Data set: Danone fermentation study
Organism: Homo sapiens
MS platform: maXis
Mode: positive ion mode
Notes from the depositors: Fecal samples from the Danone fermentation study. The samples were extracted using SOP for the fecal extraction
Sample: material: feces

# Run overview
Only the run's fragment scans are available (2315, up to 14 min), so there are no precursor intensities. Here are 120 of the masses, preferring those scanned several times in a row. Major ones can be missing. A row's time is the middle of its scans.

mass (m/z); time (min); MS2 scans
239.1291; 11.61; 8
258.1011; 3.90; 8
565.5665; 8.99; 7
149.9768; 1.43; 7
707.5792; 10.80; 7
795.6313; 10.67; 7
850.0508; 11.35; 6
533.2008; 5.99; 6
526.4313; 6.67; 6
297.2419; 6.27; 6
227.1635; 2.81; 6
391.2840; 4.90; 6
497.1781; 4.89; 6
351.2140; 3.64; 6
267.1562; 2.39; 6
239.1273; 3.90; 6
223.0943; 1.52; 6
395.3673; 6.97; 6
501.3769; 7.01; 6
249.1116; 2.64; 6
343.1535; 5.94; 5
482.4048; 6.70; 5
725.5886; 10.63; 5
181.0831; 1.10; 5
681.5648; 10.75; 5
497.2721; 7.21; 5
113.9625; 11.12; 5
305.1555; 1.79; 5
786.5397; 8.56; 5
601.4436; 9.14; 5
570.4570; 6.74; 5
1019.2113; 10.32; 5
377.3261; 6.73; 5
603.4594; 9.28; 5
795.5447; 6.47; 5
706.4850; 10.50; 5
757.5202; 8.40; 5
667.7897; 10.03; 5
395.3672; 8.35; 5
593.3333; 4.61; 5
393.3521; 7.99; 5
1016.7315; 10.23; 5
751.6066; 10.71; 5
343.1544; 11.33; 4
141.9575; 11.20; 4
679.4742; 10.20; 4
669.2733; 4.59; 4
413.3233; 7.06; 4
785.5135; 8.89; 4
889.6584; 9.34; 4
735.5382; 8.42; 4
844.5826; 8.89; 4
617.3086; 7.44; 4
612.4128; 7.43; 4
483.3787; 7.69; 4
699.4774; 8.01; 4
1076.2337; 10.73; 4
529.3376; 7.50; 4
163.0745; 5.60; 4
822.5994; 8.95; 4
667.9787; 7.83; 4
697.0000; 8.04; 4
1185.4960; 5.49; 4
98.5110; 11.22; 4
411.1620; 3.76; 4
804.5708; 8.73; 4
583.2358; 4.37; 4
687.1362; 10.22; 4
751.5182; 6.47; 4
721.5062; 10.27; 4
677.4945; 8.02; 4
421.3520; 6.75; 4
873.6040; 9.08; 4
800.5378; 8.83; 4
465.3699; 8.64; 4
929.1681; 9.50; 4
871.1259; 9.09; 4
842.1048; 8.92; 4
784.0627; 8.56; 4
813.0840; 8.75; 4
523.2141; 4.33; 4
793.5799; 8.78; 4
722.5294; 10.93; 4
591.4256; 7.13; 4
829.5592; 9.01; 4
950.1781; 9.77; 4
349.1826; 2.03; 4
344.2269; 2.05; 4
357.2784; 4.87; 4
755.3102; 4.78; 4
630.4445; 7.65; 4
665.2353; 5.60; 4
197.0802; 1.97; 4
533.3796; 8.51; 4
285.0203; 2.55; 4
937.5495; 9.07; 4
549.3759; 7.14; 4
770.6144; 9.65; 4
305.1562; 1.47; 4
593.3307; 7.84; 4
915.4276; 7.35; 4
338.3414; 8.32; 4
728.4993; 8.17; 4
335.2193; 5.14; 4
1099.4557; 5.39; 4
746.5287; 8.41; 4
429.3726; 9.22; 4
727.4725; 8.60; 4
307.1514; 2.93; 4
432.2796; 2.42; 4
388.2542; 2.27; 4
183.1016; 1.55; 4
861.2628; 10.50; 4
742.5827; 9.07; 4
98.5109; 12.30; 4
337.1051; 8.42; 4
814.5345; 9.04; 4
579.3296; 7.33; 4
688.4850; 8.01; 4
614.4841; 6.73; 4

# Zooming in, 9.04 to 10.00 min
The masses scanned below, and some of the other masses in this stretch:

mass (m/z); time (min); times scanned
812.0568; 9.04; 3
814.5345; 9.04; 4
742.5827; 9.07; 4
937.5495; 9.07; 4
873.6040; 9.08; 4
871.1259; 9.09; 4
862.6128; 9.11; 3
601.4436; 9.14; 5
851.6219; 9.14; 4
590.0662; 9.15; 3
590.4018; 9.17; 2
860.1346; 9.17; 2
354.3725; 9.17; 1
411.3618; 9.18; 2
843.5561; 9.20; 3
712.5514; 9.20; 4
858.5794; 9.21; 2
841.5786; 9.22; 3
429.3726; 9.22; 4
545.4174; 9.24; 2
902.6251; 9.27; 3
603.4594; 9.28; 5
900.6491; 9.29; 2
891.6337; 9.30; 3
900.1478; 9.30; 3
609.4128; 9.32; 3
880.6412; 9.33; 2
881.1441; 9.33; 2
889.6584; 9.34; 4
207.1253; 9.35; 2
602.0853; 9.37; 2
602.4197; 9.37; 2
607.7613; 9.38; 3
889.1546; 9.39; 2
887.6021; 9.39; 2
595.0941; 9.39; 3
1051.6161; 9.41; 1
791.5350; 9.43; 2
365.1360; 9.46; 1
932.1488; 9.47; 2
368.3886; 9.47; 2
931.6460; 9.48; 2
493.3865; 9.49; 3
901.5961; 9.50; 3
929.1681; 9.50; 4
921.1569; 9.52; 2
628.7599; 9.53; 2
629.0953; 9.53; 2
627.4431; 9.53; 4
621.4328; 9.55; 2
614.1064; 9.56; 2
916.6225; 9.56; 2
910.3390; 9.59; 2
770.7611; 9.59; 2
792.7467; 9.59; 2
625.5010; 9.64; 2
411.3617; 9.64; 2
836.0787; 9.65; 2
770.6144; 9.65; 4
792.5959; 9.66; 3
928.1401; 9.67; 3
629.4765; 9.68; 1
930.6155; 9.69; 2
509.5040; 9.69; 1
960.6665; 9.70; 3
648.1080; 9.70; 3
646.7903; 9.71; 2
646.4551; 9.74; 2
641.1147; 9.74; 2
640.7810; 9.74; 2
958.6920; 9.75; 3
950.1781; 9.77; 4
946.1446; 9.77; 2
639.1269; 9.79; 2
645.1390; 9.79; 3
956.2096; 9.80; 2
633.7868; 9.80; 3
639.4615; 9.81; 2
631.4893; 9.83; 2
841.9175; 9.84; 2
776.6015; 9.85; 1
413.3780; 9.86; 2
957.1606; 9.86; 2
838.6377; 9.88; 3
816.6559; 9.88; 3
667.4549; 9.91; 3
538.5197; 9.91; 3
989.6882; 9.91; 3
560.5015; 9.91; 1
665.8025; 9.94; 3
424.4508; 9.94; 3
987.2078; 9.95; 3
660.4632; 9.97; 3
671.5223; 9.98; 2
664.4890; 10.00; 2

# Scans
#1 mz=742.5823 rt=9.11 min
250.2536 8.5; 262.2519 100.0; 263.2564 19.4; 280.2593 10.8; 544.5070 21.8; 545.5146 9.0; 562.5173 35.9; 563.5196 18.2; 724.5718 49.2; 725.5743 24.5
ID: C42H80NO9+; most likely C42H79NO9 as [M+H]+. No structure assigned. (p = 0.99). Likely class: Sphingolipids.
Peaks:
  250.2536 C17H32N+
  262.2519 C18H32N+
  544.5070 C36H66NO2+
  562.5173 C36H68NO3+
  563.5196 C40H67O+
  724.5718 C42H78NO8+

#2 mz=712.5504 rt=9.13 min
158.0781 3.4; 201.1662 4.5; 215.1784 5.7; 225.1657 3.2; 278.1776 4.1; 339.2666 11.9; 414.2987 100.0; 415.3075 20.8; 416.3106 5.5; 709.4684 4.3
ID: C44H74NO6+; most likely C44H73NO6 as [M+H]+. No structure assigned. (p = 0.94). Likely class: Steroids and steroid derivatives.
Peaks:
  215.1784 C16H23+
  339.2666 C24H35O+
  414.2987 C26H40NO3+
  415.3075 C26H41NO3+•
Ranked candidates for C44H73NO6 [M+H]+:
  CCCCCC=CCC=CCCCCCCCC(=O)OC1CCC2(C)C(CCC3C2CC(O)C2(C)C(C(C)CCC(=O)NCC(=O)O)CCC32)C1: 48%
  other: 52%

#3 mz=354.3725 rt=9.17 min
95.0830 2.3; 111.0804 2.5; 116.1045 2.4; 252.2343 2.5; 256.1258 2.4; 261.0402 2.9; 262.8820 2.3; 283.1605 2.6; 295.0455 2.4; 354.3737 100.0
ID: Best ion formula, uncertain: C23H48NO+. A better scan would help confirm this.

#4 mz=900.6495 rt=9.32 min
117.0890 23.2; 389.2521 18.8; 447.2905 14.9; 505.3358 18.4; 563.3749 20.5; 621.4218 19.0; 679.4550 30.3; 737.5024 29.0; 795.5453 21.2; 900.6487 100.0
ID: No confident formula. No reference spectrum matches.

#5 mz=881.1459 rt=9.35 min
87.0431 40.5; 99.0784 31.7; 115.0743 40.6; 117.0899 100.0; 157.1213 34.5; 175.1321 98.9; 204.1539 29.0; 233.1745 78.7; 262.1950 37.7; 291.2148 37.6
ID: Fragments with one fitting formula: 87.0431 C4H7O2+. No confident formula. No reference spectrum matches.

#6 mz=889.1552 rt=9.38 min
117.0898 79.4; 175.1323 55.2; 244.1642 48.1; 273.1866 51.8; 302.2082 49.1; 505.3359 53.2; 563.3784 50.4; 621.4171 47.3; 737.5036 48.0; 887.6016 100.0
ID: No confident formula. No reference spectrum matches.

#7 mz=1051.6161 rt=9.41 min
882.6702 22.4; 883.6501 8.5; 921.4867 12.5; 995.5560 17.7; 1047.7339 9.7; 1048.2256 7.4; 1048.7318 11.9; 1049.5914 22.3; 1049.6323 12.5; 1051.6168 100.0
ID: Precursor loses C4H8 to 995.5560. No confident formula. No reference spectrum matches.

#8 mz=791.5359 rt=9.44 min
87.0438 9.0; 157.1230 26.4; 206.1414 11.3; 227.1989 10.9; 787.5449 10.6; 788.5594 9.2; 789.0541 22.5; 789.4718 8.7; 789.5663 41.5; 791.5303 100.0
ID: Fragments with one fitting formula: 87.0438 C4H7O2+. No confident formula. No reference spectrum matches.

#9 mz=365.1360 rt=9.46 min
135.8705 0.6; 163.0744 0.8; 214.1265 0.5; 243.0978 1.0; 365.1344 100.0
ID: Ion formula C20H22NaO5+; adduct and structure open. (p = 0.92).
Peaks:
  163.0744 C10H11O2+
  243.0978 C13H16NaO3+
  365.1344 C20H22NaO5+ precursor

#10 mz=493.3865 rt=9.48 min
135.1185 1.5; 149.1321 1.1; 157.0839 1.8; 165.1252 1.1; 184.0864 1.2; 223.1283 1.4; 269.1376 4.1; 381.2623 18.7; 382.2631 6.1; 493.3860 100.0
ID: C28H54NaO5+; most likely C28H54O5 as [M+Na]+. No structure assigned. A better scan would help confirm this. (p = 0.76).
Peaks:
  149.1321 C11H17+
  157.0839 C6H14NaO3+
  165.1252 C9H18NaO+
  381.2623 C20H38NaO5+
  493.3860 C28H54NaO5+ precursor
Ranked candidates for C28H54O5 [M+Na]+:
  2-ethylhexyl 6-[6-(2-ethylhexoxy)-6-oxohexoxy]hexanoate, CCCCC(CC)COC(=O)CCCCCOCCCCCC(=O)OCC(CC)CCCC: 17%
  other: 83%

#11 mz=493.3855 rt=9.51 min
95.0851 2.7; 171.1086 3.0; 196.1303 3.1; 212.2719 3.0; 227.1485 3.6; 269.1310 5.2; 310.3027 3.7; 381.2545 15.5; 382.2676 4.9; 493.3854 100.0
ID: Best ion formula, uncertain: C28H54NaO5+. A better scan would help confirm this.

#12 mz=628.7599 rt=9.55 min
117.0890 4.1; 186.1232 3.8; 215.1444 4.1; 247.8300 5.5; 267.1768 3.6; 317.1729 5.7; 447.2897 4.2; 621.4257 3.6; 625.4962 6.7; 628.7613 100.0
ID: Reads as inorganic or metal-containing ion. A better scan would help confirm this. (p = 0.76)

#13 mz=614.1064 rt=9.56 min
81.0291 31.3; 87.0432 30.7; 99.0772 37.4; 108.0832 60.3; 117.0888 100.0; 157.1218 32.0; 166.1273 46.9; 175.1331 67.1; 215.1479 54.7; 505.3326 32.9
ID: Fragments with one fitting formula: 87.0432 C4H7O2+. No confident formula. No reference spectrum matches.

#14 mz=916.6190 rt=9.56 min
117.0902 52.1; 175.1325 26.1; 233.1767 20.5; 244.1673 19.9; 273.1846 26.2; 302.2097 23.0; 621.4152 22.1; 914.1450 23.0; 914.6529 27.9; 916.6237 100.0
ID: No confident formula. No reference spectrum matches.

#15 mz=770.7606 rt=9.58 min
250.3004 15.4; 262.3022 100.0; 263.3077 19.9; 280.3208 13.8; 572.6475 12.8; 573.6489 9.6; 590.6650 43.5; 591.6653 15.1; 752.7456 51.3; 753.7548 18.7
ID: Precursor loses H2O to 752.7456. No confident formula. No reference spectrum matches.

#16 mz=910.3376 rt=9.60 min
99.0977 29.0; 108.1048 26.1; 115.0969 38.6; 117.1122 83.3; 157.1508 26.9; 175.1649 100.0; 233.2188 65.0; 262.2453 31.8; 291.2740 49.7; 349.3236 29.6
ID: Fragments with one fitting formula: 117.1122 C4H13N4+, 115.0969 C4H11N4+. No confident formula. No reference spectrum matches.

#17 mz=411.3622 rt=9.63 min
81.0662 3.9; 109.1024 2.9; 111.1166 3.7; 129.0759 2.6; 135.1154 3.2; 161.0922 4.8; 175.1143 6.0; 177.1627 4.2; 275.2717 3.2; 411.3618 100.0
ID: Best ion formula, uncertain: C29H47O+.

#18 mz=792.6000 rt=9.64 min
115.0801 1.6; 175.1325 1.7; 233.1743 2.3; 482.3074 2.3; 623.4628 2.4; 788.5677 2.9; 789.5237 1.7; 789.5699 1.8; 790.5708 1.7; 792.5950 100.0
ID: Best ion formula, uncertain: C44H83NNaO9+. Another ion of the same compound would help confirm this.

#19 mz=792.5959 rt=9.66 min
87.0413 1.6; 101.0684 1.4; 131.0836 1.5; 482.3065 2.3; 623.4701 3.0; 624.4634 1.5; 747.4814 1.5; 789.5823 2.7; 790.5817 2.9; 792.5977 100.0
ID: Ion formula C44H83NNaO9+; adduct and structure open. Another ion of the same compound would help confirm this.

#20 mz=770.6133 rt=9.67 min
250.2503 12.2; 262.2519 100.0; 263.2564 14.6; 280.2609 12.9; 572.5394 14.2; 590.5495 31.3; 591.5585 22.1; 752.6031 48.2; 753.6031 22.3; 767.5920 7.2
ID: Ion formula C44H84NO9+; adduct and structure open. (p = 0.99). Likely class: Sphingolipids.
Peaks:
  262.2519 C18H32N+
  280.2609 C18H34NO+
  572.5394 C38H70NO2+
  590.5495 C38H72NO3+
  752.6031 C44H82NO8+

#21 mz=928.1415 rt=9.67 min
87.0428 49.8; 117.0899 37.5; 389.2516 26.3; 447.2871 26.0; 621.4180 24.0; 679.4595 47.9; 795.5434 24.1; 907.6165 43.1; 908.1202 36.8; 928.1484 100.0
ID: Fragments with one fitting formula: 87.0428 C4H7O2+. No confident formula. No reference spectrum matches.

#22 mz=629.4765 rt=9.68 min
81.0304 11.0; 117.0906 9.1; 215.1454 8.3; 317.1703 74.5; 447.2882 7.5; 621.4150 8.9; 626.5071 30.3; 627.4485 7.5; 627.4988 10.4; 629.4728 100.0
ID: No confident formula. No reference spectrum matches.

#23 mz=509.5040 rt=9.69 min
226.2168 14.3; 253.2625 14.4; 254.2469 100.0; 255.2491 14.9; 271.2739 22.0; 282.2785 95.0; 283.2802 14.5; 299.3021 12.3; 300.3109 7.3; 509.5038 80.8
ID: C32H65N2O2+; most likely C32H64N2O2 as [M+H]+. No structure assigned. (p = 0.93). Likely class: Fatty Acyls.
Peaks:
  226.2168 C14H28NO+
  253.2625 C16H33N2+
  254.2469 C16H32NO+
  271.2739 C16H35N2O+
  282.2785 C18H36NO+
  509.5038 C32H65N2O2+ precursor
Ranked candidates for C32H64N2O2 [M+H]+:
  N-[2-(tetradecanoylamino)ethyl]hexadecanamide, CCCCCCCCCCCCCCCC(=O)NCCNC(=O)CCCCCCCCCCCCC: 50%
  other: 50%

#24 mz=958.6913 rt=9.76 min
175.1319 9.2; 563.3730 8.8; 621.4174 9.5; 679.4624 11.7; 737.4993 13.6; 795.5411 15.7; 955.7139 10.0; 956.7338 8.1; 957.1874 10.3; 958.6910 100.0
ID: No confident formula. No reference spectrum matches.

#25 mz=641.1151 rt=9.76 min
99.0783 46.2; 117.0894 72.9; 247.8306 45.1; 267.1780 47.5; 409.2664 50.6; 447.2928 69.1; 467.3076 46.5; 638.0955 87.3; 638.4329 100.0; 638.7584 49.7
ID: Best ion formula, uncertain: C30H25O16+. A better scan would help confirm this. Much of the strong signal is not assigned to this ion.

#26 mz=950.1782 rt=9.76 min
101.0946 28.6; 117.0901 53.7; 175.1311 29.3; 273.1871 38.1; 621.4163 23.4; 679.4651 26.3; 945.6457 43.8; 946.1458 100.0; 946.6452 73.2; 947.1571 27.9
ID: No confident formula. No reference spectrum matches.

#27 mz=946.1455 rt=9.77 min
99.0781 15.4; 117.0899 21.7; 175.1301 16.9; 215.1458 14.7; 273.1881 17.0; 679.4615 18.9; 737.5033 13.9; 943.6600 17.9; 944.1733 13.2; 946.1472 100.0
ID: No confident formula. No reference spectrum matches.

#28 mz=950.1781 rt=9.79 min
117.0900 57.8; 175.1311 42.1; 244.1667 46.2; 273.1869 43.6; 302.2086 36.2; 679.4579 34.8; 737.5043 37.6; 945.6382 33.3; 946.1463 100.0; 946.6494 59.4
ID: No confident formula. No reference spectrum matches.

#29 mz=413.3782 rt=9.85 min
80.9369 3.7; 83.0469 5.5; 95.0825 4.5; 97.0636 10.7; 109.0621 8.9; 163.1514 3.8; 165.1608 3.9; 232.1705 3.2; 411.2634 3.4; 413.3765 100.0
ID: Best ion formula, uncertain: C29H49O+.

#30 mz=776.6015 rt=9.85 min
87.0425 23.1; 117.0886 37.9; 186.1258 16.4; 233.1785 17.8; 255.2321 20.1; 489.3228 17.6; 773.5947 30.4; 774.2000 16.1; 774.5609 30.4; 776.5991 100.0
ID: Ion formula C44H83NNaO8+; adduct and structure open. Another ion of the same compound would help confirm this.

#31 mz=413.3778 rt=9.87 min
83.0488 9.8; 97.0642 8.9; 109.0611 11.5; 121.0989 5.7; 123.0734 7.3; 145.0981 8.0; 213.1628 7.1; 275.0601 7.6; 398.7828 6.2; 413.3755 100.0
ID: Best ion formula, uncertain: C29H49O+.

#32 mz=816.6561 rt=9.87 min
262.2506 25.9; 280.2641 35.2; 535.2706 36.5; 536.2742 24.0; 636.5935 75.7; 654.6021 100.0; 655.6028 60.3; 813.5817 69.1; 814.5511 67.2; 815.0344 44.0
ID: A weak lead: HexCer 40:1;O4, C46H89NO10, [M+H]+. A better scan would help confirm this. (p = 0.69).
Peaks:
  262.2506 C18H32N+
  280.2641 C18H34NO+
  636.5935 C40H78NO4+
  654.6021 C40H80NO5+
  655.6028 C44H79O3+

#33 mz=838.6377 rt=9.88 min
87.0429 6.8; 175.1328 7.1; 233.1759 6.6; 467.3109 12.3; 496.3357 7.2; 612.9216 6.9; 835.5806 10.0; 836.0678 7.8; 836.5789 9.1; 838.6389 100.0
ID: Appears at about the same time as scan 32, and the two masses fit one molecule, C46H89NO10, as [M+H]+ there and [M+Na]+ here. That would make the ion C46H89NNaO10+.

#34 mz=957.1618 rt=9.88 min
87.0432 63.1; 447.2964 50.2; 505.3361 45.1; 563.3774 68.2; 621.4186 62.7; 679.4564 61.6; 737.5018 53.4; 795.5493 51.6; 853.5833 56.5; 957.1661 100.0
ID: Fragments with one fitting formula: 87.0432 C4H7O2+. No confident formula. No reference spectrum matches.

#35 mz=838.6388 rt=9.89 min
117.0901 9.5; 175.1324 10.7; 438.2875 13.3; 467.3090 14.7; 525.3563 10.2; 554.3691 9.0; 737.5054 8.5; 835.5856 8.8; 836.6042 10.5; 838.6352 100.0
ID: Elutes with scan 32, and the two masses fit one molecule, C46H89NO10, as [M+H]+ there and [M+Na]+ here. So this ion is probably C46H89NNaO10+.

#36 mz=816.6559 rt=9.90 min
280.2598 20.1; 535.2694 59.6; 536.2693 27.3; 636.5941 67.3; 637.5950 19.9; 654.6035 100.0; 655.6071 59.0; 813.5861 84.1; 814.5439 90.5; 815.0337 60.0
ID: Ion formula C46H90NO10+; adduct and structure open. A better scan would help confirm this.

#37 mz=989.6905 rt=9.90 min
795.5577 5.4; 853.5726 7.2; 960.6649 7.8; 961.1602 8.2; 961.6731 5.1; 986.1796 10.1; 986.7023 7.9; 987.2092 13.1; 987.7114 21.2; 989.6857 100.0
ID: No confident formula. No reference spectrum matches.

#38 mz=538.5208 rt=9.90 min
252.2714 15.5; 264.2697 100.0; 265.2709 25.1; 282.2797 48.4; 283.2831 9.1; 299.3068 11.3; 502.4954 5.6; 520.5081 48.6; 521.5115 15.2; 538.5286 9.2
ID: [M+H]+ of Cer 18:1;O2/16:0, C34H67NO3 (rule-based lipid annotation). Double-bond positions are not determined.
Peaks:
  282.2797 C18H36NO+
  502.4954 C34H64NO+
  520.5081 C34H66NO2+

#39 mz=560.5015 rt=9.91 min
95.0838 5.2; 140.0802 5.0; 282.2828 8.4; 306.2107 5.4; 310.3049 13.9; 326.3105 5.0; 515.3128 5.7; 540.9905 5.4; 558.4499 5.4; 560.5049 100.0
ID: Appears at about the same time as scan 38, and the two masses fit one molecule, C34H67NO3, as [M+H]+ there and [M+Na]+ here. Without that clue: Best ion formula, uncertain: C36H66NO3+. A better scan would help confirm this.

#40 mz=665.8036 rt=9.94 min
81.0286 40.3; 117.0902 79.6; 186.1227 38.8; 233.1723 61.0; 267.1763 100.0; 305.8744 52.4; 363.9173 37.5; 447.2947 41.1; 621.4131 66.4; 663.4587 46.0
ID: Reads as inorganic or metal-containing ion. A better scan would help confirm this. (p = 0.73)

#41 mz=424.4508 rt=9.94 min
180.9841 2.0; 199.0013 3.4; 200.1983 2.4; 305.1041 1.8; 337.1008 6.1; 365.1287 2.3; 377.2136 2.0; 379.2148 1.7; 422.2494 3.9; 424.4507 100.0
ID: Best ion formula, uncertain: C28H58NO+. A better scan would help confirm this.

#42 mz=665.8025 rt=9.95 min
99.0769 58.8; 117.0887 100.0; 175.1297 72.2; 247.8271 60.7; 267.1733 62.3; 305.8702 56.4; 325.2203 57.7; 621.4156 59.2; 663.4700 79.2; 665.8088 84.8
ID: Reads as inorganic or metal-containing ion. A better scan would help confirm this. (p = 0.75)

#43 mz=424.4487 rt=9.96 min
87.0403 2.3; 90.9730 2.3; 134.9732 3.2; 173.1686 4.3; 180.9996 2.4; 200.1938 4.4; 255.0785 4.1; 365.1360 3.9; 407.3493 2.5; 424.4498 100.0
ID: Best ion formula, uncertain: C28H58NO+. A better scan would help confirm this.

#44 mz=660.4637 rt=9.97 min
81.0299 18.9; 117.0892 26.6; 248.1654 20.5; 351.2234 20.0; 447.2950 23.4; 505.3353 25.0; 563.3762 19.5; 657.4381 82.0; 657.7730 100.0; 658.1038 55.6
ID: No confident formula. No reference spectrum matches.

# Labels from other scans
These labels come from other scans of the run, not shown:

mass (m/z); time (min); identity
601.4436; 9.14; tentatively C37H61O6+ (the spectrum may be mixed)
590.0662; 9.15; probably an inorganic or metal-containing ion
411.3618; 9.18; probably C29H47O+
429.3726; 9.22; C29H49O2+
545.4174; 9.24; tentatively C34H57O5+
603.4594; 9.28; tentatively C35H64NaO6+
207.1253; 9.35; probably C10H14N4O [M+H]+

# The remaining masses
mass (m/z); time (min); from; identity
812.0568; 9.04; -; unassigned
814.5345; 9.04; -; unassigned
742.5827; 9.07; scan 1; probably C42H79NO9 [M+H]+
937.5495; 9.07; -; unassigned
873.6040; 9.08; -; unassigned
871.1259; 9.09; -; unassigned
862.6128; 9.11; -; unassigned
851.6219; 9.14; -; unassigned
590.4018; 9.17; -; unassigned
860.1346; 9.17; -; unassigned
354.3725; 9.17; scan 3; tentatively C23H48NO+
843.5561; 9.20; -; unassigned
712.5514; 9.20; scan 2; probably C44H73NO6 [M+H]+
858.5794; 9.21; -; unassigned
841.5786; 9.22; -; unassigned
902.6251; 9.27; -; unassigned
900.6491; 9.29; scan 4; unassigned
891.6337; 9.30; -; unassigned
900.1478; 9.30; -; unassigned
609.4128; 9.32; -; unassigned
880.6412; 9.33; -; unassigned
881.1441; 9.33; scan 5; unassigned
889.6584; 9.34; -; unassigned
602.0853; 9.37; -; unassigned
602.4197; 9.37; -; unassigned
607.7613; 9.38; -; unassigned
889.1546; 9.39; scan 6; unassigned
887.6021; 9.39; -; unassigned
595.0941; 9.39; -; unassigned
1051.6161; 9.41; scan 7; unassigned
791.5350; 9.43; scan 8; unassigned
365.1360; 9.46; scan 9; C20H22NaO5+
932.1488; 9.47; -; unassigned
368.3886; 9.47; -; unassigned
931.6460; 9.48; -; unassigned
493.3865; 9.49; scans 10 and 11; probably C28H54O5 [M+Na]+
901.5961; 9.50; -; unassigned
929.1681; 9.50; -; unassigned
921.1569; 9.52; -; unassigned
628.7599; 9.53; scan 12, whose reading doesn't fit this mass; unassigned
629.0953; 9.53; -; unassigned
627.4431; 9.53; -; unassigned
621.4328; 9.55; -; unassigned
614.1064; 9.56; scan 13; unassigned
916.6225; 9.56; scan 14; unassigned
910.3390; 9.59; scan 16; unassigned
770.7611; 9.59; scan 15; unassigned
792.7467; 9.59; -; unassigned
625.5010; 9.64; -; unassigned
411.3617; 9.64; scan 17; tentatively C29H47O+
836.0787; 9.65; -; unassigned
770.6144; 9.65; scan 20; C44H84NO9+
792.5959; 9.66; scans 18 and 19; tentatively C44H83NNaO9+
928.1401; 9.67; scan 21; unassigned
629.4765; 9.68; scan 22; unassigned
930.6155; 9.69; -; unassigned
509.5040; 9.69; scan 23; probably C32H64N2O2 [M+H]+
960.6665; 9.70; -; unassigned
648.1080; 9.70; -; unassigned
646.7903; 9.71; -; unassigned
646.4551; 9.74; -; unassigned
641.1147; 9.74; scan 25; tentatively C30H25O16+ (the spectrum may be mixed)
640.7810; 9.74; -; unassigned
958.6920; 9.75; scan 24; unassigned
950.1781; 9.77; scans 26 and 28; unassigned
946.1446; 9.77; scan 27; unassigned
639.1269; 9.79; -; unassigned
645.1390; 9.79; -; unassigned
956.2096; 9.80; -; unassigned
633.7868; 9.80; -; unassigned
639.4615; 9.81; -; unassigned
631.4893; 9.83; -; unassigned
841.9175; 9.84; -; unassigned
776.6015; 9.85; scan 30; probably C44H83NNaO8+
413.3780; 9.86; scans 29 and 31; tentatively C29H49O+
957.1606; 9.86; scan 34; unassigned
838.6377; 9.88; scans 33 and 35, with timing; probably [M+Na]+ of the molecule that gives 816.6559 (tentatively HexCer 40:1;O4)
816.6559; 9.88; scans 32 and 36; tentatively HexCer 40:1;O4, C46H89NO10 [M+H]+
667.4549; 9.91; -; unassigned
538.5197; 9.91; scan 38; Cer 18:1;O2/16:0, C34H67NO3 [M+H]+
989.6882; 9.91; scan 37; unassigned
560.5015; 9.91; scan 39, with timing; tentatively C36H66NO3+, though it may just be [M+Na]+ of the molecule that gives 538.5197 (Cer 18:1;O2/16:0)
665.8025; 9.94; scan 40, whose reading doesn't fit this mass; unassigned
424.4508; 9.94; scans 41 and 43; tentatively C28H58NO+
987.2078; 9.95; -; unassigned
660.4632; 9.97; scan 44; unassigned
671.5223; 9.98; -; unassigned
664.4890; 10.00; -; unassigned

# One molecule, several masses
- At 9.88 min, 2 masses probably come from one molecule, tentatively HexCer 40:1;O4 (C46H89NO10): 816.6559 [M+H]+ and 838.6377 [M+Na]+.